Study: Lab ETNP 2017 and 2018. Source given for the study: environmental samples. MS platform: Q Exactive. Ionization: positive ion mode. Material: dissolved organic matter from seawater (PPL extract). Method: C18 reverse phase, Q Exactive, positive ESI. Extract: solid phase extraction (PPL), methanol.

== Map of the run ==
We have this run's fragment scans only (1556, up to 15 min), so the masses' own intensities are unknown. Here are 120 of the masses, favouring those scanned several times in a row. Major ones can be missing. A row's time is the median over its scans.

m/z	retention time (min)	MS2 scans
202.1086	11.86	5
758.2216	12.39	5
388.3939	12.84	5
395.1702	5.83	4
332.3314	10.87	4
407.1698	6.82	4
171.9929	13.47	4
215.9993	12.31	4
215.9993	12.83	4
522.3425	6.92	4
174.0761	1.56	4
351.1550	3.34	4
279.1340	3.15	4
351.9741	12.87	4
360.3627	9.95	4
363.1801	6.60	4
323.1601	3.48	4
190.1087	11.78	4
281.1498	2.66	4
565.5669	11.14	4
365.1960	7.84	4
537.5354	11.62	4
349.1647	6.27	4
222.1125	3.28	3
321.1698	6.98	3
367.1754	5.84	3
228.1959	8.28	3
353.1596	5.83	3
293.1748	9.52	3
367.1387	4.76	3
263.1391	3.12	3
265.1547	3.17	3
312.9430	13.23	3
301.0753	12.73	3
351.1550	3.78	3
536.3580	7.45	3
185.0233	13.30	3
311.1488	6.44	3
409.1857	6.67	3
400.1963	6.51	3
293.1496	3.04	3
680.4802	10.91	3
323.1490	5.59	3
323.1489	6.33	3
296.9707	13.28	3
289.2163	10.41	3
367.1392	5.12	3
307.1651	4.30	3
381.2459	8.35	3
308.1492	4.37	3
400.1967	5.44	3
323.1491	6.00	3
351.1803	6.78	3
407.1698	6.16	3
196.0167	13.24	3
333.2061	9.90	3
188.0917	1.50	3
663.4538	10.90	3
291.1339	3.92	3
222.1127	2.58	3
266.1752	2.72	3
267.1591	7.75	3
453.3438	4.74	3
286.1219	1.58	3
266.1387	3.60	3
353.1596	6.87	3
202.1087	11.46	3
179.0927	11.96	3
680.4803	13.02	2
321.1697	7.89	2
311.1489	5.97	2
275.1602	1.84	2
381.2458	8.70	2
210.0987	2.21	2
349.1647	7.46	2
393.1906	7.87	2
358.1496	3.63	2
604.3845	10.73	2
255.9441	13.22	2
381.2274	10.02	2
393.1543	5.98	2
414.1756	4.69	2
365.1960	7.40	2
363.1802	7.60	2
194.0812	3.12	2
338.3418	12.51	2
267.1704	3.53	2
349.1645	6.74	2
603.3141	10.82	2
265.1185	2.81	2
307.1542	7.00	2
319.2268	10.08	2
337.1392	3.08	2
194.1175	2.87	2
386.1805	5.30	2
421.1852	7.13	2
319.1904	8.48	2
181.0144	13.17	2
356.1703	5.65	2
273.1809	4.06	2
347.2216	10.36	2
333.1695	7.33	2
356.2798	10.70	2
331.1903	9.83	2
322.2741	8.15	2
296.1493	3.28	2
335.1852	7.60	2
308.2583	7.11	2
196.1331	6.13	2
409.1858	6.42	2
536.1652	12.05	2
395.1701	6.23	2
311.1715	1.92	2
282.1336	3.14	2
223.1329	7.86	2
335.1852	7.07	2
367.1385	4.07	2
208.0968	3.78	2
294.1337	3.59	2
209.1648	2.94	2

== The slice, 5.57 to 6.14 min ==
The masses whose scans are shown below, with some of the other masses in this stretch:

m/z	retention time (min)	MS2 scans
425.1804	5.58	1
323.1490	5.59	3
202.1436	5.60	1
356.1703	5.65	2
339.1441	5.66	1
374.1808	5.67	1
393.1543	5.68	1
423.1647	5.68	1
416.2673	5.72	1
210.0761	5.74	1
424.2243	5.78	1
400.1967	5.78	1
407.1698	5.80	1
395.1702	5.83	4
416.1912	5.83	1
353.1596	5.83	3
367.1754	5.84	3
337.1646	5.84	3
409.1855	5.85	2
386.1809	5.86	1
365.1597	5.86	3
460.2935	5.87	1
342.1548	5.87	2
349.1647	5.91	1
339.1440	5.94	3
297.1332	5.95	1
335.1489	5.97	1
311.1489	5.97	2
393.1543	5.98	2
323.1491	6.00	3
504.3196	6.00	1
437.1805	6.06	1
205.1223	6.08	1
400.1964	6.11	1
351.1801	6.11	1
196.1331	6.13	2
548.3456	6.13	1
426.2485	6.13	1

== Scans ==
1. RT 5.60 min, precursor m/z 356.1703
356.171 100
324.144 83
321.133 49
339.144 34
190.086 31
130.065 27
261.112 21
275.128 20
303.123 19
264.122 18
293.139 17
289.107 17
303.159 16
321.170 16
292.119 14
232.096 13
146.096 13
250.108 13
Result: Ion formula C17H26NO7+; adduct and structure open. Confidence 1.00.
Fragment ions: 190.086 C11H12NO2+ | 250.108 C13H16NO4+ | 261.112 C15H17O4+ | 275.128 C16H19O4+ | 289.107 C16H17O5+ | 292.119 C15H18NO5+ | 293.139 C16H21O5+ | 303.123 C17H19O5+ | 321.133 C17H21O6+ | 324.144 C16H22NO6+ | 339.144 C17H23O7+ | 356.171 C17H26NO7+ (precursor)

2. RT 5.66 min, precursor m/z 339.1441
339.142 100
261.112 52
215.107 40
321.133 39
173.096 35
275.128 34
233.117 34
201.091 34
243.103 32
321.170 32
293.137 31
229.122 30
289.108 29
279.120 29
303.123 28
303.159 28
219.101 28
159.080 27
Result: C17H23O7+; most likely C17H22O7 as [M+H]+. No structure assigned. Confidence 0.91.
Fragment ions: 159.080 C11H11O+ | 173.096 C12H13O+ | 201.091 C13H13O2+ | 215.107 C14H15O2+ | 219.101 C13H15O3+ | 229.122 C15H17O2+ | 233.117 C14H17O3+ | 261.112 C15H17O4+ | 275.128 C16H19O4+ | 303.123 C17H19O5+ | 321.133 C17H21O6+ | 339.142 C17H23O7+ (precursor)

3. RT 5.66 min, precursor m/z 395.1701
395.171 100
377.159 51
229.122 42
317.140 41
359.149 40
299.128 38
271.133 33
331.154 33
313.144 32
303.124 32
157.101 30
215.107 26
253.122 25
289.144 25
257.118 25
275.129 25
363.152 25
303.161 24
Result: C20H27O8+; most likely C20H26O8 as [M+H]+. No structure assigned. Confidence 0.91.
Fragment ions: 157.101 C12H13+ | 215.107 C14H15O2+ | 229.122 C15H17O2+ | 253.122 C17H17O2+ | 257.118 C16H17O3+ | 271.133 C17H19O3+ | 275.129 C16H19O4+ | 289.144 C17H21O4+ | 299.128 C18H19O4+ | 303.124 C17H19O5+ | 313.144 C19H21O4+ | 331.154 C19H23O5+ | 359.149 C20H23O6+ | 377.159 C20H25O7+ | 395.171 C20H27O8+ (precursor)
Possible structures for C20H26O8 [M+H]+ (probability): 19% C=C1CC2OC(=O)C(C)C2C(CC(=O)O)(C(=O)OC)C1CCC(C)=CC(=O)O | 4% COC(=O)C(C)C1OC(=O)C=C2C1C(O)C1OC(=O)C3(C)CCC(O)C2(C)C13 | 4% CC=C1C(=O)OC2(C)CC3OC(=O)C(COC)C34OC12CCC(C)(O)CC4=O | 3% Penicichrysogene A, C=C1CC2OC(=O)C(C)C2C(CC(=O)O)(C(=O)O)C1CCC(C)=CC(=O)OC | 70% other

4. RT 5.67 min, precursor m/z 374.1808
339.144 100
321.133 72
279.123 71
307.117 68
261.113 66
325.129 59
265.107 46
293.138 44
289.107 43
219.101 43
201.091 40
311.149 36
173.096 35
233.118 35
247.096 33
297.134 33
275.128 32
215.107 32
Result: C17H28NO8+; most likely C17H24O8 as [M+NH4]+. No structure assigned. Confidence 0.95.
Fragment ions: 173.096 C12H13O+ | 201.091 C13H13O2+ | 215.107 C14H15O2+ | 233.118 C14H17O3+ | 247.096 C14H15O4+ | 261.113 C15H17O4+ | 265.107 C14H17O5+ | 275.128 C16H19O4+ | 279.123 C15H19O5+ | 289.107 C16H17O5+ | 293.138 C16H21O5+ | 297.134 C15H21O6+ | 307.117 C16H19O6+ | 311.149 C16H23O6+ | 321.133 C17H21O6+ | 325.129 C16H21O7+ | 339.144 C17H23O7+

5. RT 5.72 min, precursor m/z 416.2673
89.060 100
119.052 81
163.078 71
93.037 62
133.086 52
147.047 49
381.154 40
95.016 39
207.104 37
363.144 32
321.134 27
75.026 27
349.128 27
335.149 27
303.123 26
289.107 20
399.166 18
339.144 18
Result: Low-mass fragments fit 133.086 C6H13O3+, 89.060 C4H9O2+.

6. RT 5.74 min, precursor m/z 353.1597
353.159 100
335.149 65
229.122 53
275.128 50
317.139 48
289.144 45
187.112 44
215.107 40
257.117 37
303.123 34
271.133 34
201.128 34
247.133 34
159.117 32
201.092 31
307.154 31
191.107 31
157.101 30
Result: C18H25O7+; most likely C18H24O7 as [M+H]+. No structure assigned. Confidence 0.93.
Fragment ions: 157.101 C12H13+ | 159.117 C12H15+ | 187.112 C13H15O+ | 191.107 C12H15O2+ | 201.092 C13H13O2+ | 201.128 C14H17O+ | 215.107 C14H15O2+ | 229.122 C15H17O2+ | 247.133 C15H19O3+ | 257.117 C16H17O3+ | 271.133 C17H19O3+ | 275.128 C16H19O4+ | 289.144 C17H21O4+ | 303.123 C17H19O5+ | 307.154 C17H23O5+ | 317.139 C18H21O5+ | 335.149 C18H23O6+ | 353.159 C18H25O7+ (precursor)

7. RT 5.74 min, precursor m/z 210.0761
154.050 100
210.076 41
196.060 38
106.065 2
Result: Ion formula C10H12NO4+; adduct and structure open. Confidence 1.00.
Fragment ions: 154.050 C7H8NO3+ | 196.060 C9H10NO4+ | 210.076 C10H12NO4+ (precursor)

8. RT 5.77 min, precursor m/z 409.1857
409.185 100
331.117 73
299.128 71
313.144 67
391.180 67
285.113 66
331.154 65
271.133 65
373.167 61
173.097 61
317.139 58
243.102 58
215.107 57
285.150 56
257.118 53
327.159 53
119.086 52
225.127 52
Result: C21H29O8+; most likely C21H28O8 as [M+H]+. No structure assigned. Confidence 0.93.
Fragment ions: 119.086 C9H11+ | 173.097 C12H13O+ | 215.107 C14H15O2+ | 225.127 C16H17O+ | 243.102 C15H15O3+ | 257.118 C16H17O3+ | 271.133 C17H19O3+ | 285.150 C18H21O3+ | 299.128 C18H19O4+ | 313.144 C19H21O4+ | 317.139 C18H21O5+ | 327.159 C20H23O4+ | 331.117 C18H19O6+ | 331.154 C19H23O5+ | 409.185 C21H29O8+ (precursor)
Possible structures for C21H28O8 [M+H]+ (probability): 10% COC1=CC(=O)C2CC3OC(=O)CC4C(C)(O)C(OC)C(O)C(C2(C)C1=O)C34C | 5% COC1=C(C)C2(O)CC(=O)OC3CC4C(C)C(O)C(O)C(=O)C4(C)C(C1=O)C32C (in silico) | 85% other

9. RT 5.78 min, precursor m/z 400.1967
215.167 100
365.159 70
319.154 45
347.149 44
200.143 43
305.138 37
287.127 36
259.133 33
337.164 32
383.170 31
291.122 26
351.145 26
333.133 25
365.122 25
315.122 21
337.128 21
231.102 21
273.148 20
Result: Ion formula C19H30NO8+; adduct and structure open. Confidence 1.00.
Fragment ions: 200.143 C14H18N+ | 215.167 C15H21N+• | 259.133 C16H19O3+ | 273.148 C17H21O3+ | 287.127 C17H19O4+ | 291.122 C16H19O5+ | 305.138 C17H21O5+ | 315.122 C18H19O5+ | 319.154 C18H23O5+ | 337.128 C17H21O7+ | 337.164 C18H25O6+ | 347.149 C19H23O6+ | 351.145 C18H23O7+ | 365.159 C19H25O7+ | 383.170 C19H27O8+

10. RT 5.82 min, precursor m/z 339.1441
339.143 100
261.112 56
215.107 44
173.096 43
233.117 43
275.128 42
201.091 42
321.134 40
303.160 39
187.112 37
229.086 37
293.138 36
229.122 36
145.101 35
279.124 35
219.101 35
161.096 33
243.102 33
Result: Ion formula C17H23O7+; adduct and structure open. Confidence 1.00.
Fragment ions: 145.101 C11H13+ | 161.096 C11H13O+ | 173.096 C12H13O+ | 187.112 C13H15O+ | 201.091 C13H13O2+ | 215.107 C14H15O2+ | 219.101 C13H15O3+ | 229.086 C14H13O3+ | 229.122 C15H17O2+ | 233.117 C14H17O3+ | 243.102 C15H15O3+ | 261.112 C15H17O4+ | 275.128 C16H19O4+ | 293.138 C16H21O5+ | 321.134 C17H21O6+ | 339.143 C17H23O7+ (precursor)

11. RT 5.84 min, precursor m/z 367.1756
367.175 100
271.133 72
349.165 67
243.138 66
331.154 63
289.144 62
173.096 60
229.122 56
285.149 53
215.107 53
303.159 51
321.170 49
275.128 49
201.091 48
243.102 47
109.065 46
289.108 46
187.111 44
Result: C19H27O7+; most likely C19H26O7 as [M+H]+. No structure assigned. Confidence 0.95.
Fragment ions: 109.065 C7H9O+ | 173.096 C12H13O+ | 187.111 C13H15O+ | 201.091 C13H13O2+ | 215.107 C14H15O2+ | 229.122 C15H17O2+ | 243.138 C16H19O2+ | 271.133 C17H19O3+ | 275.128 C16H19O4+ | 285.149 C18H21O3+ | 289.108 C16H17O5+ | 289.144 C17H21O4+ | 303.159 C18H23O4+ | 321.170 C18H25O5+ | 331.154 C19H23O5+ | 349.165 C19H25O6+ | 367.175 C19H27O7+ (precursor)

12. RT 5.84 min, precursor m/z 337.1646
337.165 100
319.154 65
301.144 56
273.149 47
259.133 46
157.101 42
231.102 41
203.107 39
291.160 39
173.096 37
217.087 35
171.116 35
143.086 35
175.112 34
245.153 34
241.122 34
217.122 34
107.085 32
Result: Ion formula C18H25O6+; adduct and structure open. Confidence 1.00.
Fragment ions: 107.085 C8H11+ | 143.086 C11H11+ | 157.101 C12H13+ | 171.116 C13H15+ | 173.096 C12H13O+ | 175.112 C12H15O+ | 203.107 C13H15O2+ | 217.087 C13H13O3+ | 217.122 C14H17O2+ | 231.102 C14H15O3+ | 241.122 C16H17O2+ | 245.153 C16H21O2+ | 259.133 C16H19O3+ | 273.149 C17H21O3+ | 291.160 C17H23O4+ | 301.144 C18H21O4+ | 319.154 C18H23O5+ | 337.165 C18H25O6+ (precursor)

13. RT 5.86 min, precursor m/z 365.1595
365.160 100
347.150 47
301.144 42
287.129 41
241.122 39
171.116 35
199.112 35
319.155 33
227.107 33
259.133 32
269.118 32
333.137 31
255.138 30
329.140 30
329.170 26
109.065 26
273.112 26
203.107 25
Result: C19H25O7+; most likely C19H24O7 as [M+H]+. No structure assigned. Confidence 0.86.
Fragment ions: 109.065 C7H9O+ | 171.116 C13H15+ | 199.112 C14H15O+ | 203.107 C13H15O2+ | 227.107 C15H15O2+ | 241.122 C16H17O2+ | 255.138 C17H19O2+ | 259.133 C16H19O3+ | 269.118 C17H17O3+ | 273.112 C16H17O4+ | 287.129 C17H19O4+ | 301.144 C18H21O4+ | 319.155 C18H23O5+ | 347.150 C19H23O6+ | 365.160 C19H25O7+ (precursor)

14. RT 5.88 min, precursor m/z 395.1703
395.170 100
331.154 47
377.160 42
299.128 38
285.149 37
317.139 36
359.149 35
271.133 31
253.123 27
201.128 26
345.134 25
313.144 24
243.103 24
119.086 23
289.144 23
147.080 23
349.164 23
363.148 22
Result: C20H27O8+; most likely C20H26O8 as [M+H]+. No structure assigned. Confidence 0.93.
Fragment ions: 119.086 C9H11+ | 147.080 C10H11O+ | 201.128 C14H17O+ | 243.103 C15H15O3+ | 253.123 C17H17O2+ | 271.133 C17H19O3+ | 285.149 C18H21O3+ | 289.144 C17H21O4+ | 299.128 C18H19O4+ | 313.144 C19H21O4+ | 317.139 C18H21O5+ | 331.154 C19H23O5+ | 345.134 C19H21O6+ | 349.164 C19H25O6+ | 359.149 C20H23O6+ | 377.160 C20H25O7+ | 395.170 C20H27O8+ (precursor)

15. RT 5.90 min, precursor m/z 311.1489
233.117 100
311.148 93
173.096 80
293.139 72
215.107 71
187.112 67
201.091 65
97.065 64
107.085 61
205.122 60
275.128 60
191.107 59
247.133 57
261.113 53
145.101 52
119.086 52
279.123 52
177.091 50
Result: C16H23O6+; most likely C16H22O6 as [M+H]+. No structure assigned. Confidence 0.94.
Fragment ions: 97.065 C6H9O+ | 107.085 C8H11+ | 119.086 C9H11+ | 145.101 C11H13+ | 173.096 C12H13O+ | 177.091 C11H13O2+ | 187.112 C13H15O+ | 191.107 C12H15O2+ | 201.091 C13H13O2+ | 205.122 C13H17O2+ | 215.107 C14H15O2+ | 233.117 C14H17O3+ | 247.133 C15H19O3+ | 261.113 C15H17O4+ | 275.128 C16H19O4+ | 279.123 C15H19O5+ | 293.139 C16H21O5+ | 311.148 C16H23O6+ (precursor)

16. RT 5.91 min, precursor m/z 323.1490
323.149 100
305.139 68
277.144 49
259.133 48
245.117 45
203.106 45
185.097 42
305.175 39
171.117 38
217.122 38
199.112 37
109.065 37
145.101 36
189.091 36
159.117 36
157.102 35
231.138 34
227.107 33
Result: Ion formula C17H23O6+; adduct and structure open. Confidence 1.00.
Fragment ions: 109.065 C7H9O+ | 145.101 C11H13+ | 157.102 C12H13+ | 159.117 C12H15+ | 171.117 C13H15+ | 185.097 C13H13O+ | 189.091 C12H13O2+ | 199.112 C14H15O+ | 203.106 C13H15O2+ | 217.122 C14H17O2+ | 227.107 C15H15O2+ | 231.138 C15H19O2+ | 245.117 C15H17O3+ | 259.133 C16H19O3+ | 277.144 C16H21O4+ | 305.139 C17H21O5+ | 323.149 C17H23O6+ (precursor)

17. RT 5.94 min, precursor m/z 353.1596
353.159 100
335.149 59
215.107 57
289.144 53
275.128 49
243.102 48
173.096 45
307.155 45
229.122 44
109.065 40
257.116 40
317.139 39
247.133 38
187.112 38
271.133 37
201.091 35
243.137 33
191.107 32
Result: C18H25O7+; most likely C18H24O7 as [M+H]+. No structure assigned. Confidence 0.93.
Fragment ions: 109.065 C7H9O+ | 173.096 C12H13O+ | 187.112 C13H15O+ | 191.107 C12H15O2+ | 201.091 C13H13O2+ | 215.107 C14H15O2+ | 229.122 C15H17O2+ | 243.102 C15H15O3+ | 243.137 C16H19O2+ | 247.133 C15H19O3+ | 271.133 C17H19O3+ | 275.128 C16H19O4+ | 289.144 C17H21O4+ | 307.155 C17H23O5+ | 317.139 C18H21O5+ | 335.149 C18H23O6+ | 353.159 C18H25O7+ (precursor)

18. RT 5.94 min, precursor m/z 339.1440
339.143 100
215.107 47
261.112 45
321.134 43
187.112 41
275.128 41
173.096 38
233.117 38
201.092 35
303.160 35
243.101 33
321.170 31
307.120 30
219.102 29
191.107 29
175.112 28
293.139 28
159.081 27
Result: C17H23O7+; most likely C17H22O7 as [M+H]+. No structure assigned. Confidence 0.93.
Fragment ions: 159.081 C11H11O+ | 173.096 C12H13O+ | 175.112 C12H15O+ | 187.112 C13H15O+ | 191.107 C12H15O2+ | 201.092 C13H13O2+ | 215.107 C14H15O2+ | 219.102 C13H15O3+ | 233.117 C14H17O3+ | 243.101 C15H15O3+ | 261.112 C15H17O4+ | 275.128 C16H19O4+ | 293.139 C16H21O5+ | 321.134 C17H21O6+ | 339.143 C17H23O7+ (precursor)

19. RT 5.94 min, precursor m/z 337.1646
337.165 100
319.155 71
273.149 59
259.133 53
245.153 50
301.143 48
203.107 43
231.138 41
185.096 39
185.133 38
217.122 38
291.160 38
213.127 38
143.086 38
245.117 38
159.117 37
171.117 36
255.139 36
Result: C18H25O6+; most likely C18H24O6 as [M+H]+. No structure assigned. Confidence 0.93.
Fragment ions: 143.086 C11H11+ | 159.117 C12H15+ | 171.117 C13H15+ | 185.096 C13H13O+ | 185.133 C14H17+ | 203.107 C13H15O2+ | 213.127 C15H17O+ | 217.122 C14H17O2+ | 231.138 C15H19O2+ | 245.117 C15H17O3+ | 245.153 C16H21O2+ | 255.139 C17H19O2+ | 259.133 C16H19O3+ | 273.149 C17H21O3+ | 291.160 C17H23O4+ | 301.143 C18H21O4+ | 319.155 C18H23O5+ | 337.165 C18H25O6+ (precursor)

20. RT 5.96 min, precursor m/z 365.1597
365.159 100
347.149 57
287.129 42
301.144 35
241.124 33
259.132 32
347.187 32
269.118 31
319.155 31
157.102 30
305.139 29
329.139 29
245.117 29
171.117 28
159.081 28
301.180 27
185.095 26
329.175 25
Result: C19H25O7+; most likely C19H24O7 as [M+H]+. No structure assigned. Confidence 0.87.
Fragment ions: 157.102 C12H13+ | 159.081 C11H11O+ | 171.117 C13H15+ | 185.095 C13H13O+ | 245.117 C15H17O3+ | 259.132 C16H19O3+ | 269.118 C17H17O3+ | 287.129 C17H19O4+ | 301.144 C18H21O4+ | 305.139 C17H21O5+ | 319.155 C18H23O5+ | 329.139 C19H21O5+ | 347.149 C19H23O6+ | 365.159 C19H25O7+ (precursor)

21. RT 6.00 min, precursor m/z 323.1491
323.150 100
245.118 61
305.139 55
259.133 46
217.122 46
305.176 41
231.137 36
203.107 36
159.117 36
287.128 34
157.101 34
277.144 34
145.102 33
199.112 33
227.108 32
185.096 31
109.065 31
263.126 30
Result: C17H23O6+; most likely C17H22O6 as [M+H]+. No structure assigned. Confidence 0.89.
Fragment ions: 109.065 C7H9O+ | 145.102 C11H13+ | 157.101 C12H13+ | 159.117 C12H15+ | 185.096 C13H13O+ | 199.112 C14H15O+ | 203.107 C13H15O2+ | 217.122 C14H17O2+ | 227.108 C15H15O2+ | 245.118 C15H17O3+ | 259.133 C16H19O3+ | 277.144 C16H21O4+ | 287.128 C17H19O4+ | 305.139 C17H21O5+ | 323.150 C17H23O6+ (precursor)

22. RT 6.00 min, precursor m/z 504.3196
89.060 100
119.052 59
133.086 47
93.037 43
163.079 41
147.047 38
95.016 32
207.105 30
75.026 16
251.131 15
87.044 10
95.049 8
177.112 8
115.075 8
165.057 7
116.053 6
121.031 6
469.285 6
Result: Low-mass fragments fit 133.086 C6H13O3+, 115.075 C6H11O2+, 95.049 C6H7O+, 89.060 C4H9O2+, 87.044 C4H7O2+.

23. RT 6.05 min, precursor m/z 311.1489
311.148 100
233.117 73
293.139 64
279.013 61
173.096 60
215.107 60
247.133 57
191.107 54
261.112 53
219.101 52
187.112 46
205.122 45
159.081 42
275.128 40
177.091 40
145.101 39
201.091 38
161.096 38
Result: C16H23O6+; most likely C16H22O6 as [M+H]+. No structure assigned. Confidence 0.94.
Fragment ions: 145.101 C11H13+ | 159.081 C11H11O+ | 161.096 C11H13O+ | 173.096 C12H13O+ | 177.091 C11H13O2+ | 187.112 C13H15O+ | 191.107 C12H15O2+ | 201.091 C13H13O2+ | 205.122 C13H17O2+ | 215.107 C14H15O2+ | 219.101 C13H15O3+ | 233.117 C14H17O3+ | 247.133 C15H19O3+ | 261.112 C15H17O4+ | 275.128 C16H19O4+ | 293.139 C16H21O5+ | 311.148 C16H23O6+ (precursor)

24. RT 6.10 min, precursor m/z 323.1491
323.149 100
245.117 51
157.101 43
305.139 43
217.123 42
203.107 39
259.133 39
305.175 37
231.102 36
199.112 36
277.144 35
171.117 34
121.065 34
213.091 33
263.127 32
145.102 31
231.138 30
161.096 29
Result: Ion formula C17H23O6+; adduct and structure open. Confidence 1.00.
Fragment ions: 121.065 C8H9O+ | 145.102 C11H13+ | 157.101 C12H13+ | 161.096 C11H13O+ | 171.117 C13H15+ | 199.112 C14H15O+ | 203.107 C13H15O2+ | 213.091 C14H13O2+ | 217.123 C14H17O2+ | 231.102 C14H15O3+ | 231.138 C15H19O2+ | 245.117 C15H17O3+ | 259.133 C16H19O3+ | 277.144 C16H21O4+ | 305.139 C17H21O5+ | 323.149 C17H23O6+ (precursor)

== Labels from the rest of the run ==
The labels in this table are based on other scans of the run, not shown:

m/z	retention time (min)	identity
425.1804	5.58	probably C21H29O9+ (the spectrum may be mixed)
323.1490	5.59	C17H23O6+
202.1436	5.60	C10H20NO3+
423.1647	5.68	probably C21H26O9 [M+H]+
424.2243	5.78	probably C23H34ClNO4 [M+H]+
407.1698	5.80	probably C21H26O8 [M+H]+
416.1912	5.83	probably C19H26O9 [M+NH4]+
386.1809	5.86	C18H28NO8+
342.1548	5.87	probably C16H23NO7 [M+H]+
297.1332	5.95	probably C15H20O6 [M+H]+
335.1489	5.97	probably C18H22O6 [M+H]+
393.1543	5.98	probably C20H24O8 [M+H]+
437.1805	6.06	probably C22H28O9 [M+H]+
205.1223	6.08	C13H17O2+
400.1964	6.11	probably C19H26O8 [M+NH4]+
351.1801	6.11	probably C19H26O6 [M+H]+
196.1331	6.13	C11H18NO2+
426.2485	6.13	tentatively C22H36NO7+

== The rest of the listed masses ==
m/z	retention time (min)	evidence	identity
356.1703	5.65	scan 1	C17H26NO7+
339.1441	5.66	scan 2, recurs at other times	probably C17H22O7 [M+H]+ (perhaps background, or a peak's tail)
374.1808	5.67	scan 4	probably C17H24O8 [M+NH4]+
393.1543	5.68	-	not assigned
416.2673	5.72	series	probably a PEG-type polymer or detergent, one of a series with steps of C2H4O
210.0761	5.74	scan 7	C10H12NO4+
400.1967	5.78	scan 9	C19H30NO8+
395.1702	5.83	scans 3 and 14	probably C20H26O8 [M+H]+
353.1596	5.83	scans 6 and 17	probably C18H24O7 [M+H]+
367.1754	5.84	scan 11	probably C19H26O7 [M+H]+
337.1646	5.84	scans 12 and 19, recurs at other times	probably C18H24O6 [M+H]+ (perhaps background, or a peak's tail)
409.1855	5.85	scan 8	probably C21H28O8 [M+H]+
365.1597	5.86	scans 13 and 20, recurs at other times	probably C19H24O7 [M+H]+ (perhaps background, or a peak's tail)
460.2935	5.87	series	probably a PEG-type polymer or detergent, one of a series with steps of C2H4O
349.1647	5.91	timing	probably [M+H-H2O]+ of the molecule that gives 367.1754 (C19H26O7)
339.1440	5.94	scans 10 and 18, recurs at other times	probably C17H22O7 [M+H]+ (perhaps background, or a peak's tail)
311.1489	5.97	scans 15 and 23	probably C16H22O6 [M+H]+
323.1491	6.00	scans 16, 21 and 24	probably C17H22O6 [M+H]+
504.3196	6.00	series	probably a PEG-type polymer or detergent, one of a series with steps of C2H4O
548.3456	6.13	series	probably a PEG-type polymer or detergent, one of a series with steps of C2H4O

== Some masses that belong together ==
- At 5.84 min, 2 masses probably come from one molecule, C19H26O7: 367.1754 [M+H]+ and 349.1647 [M+H-H2O]+.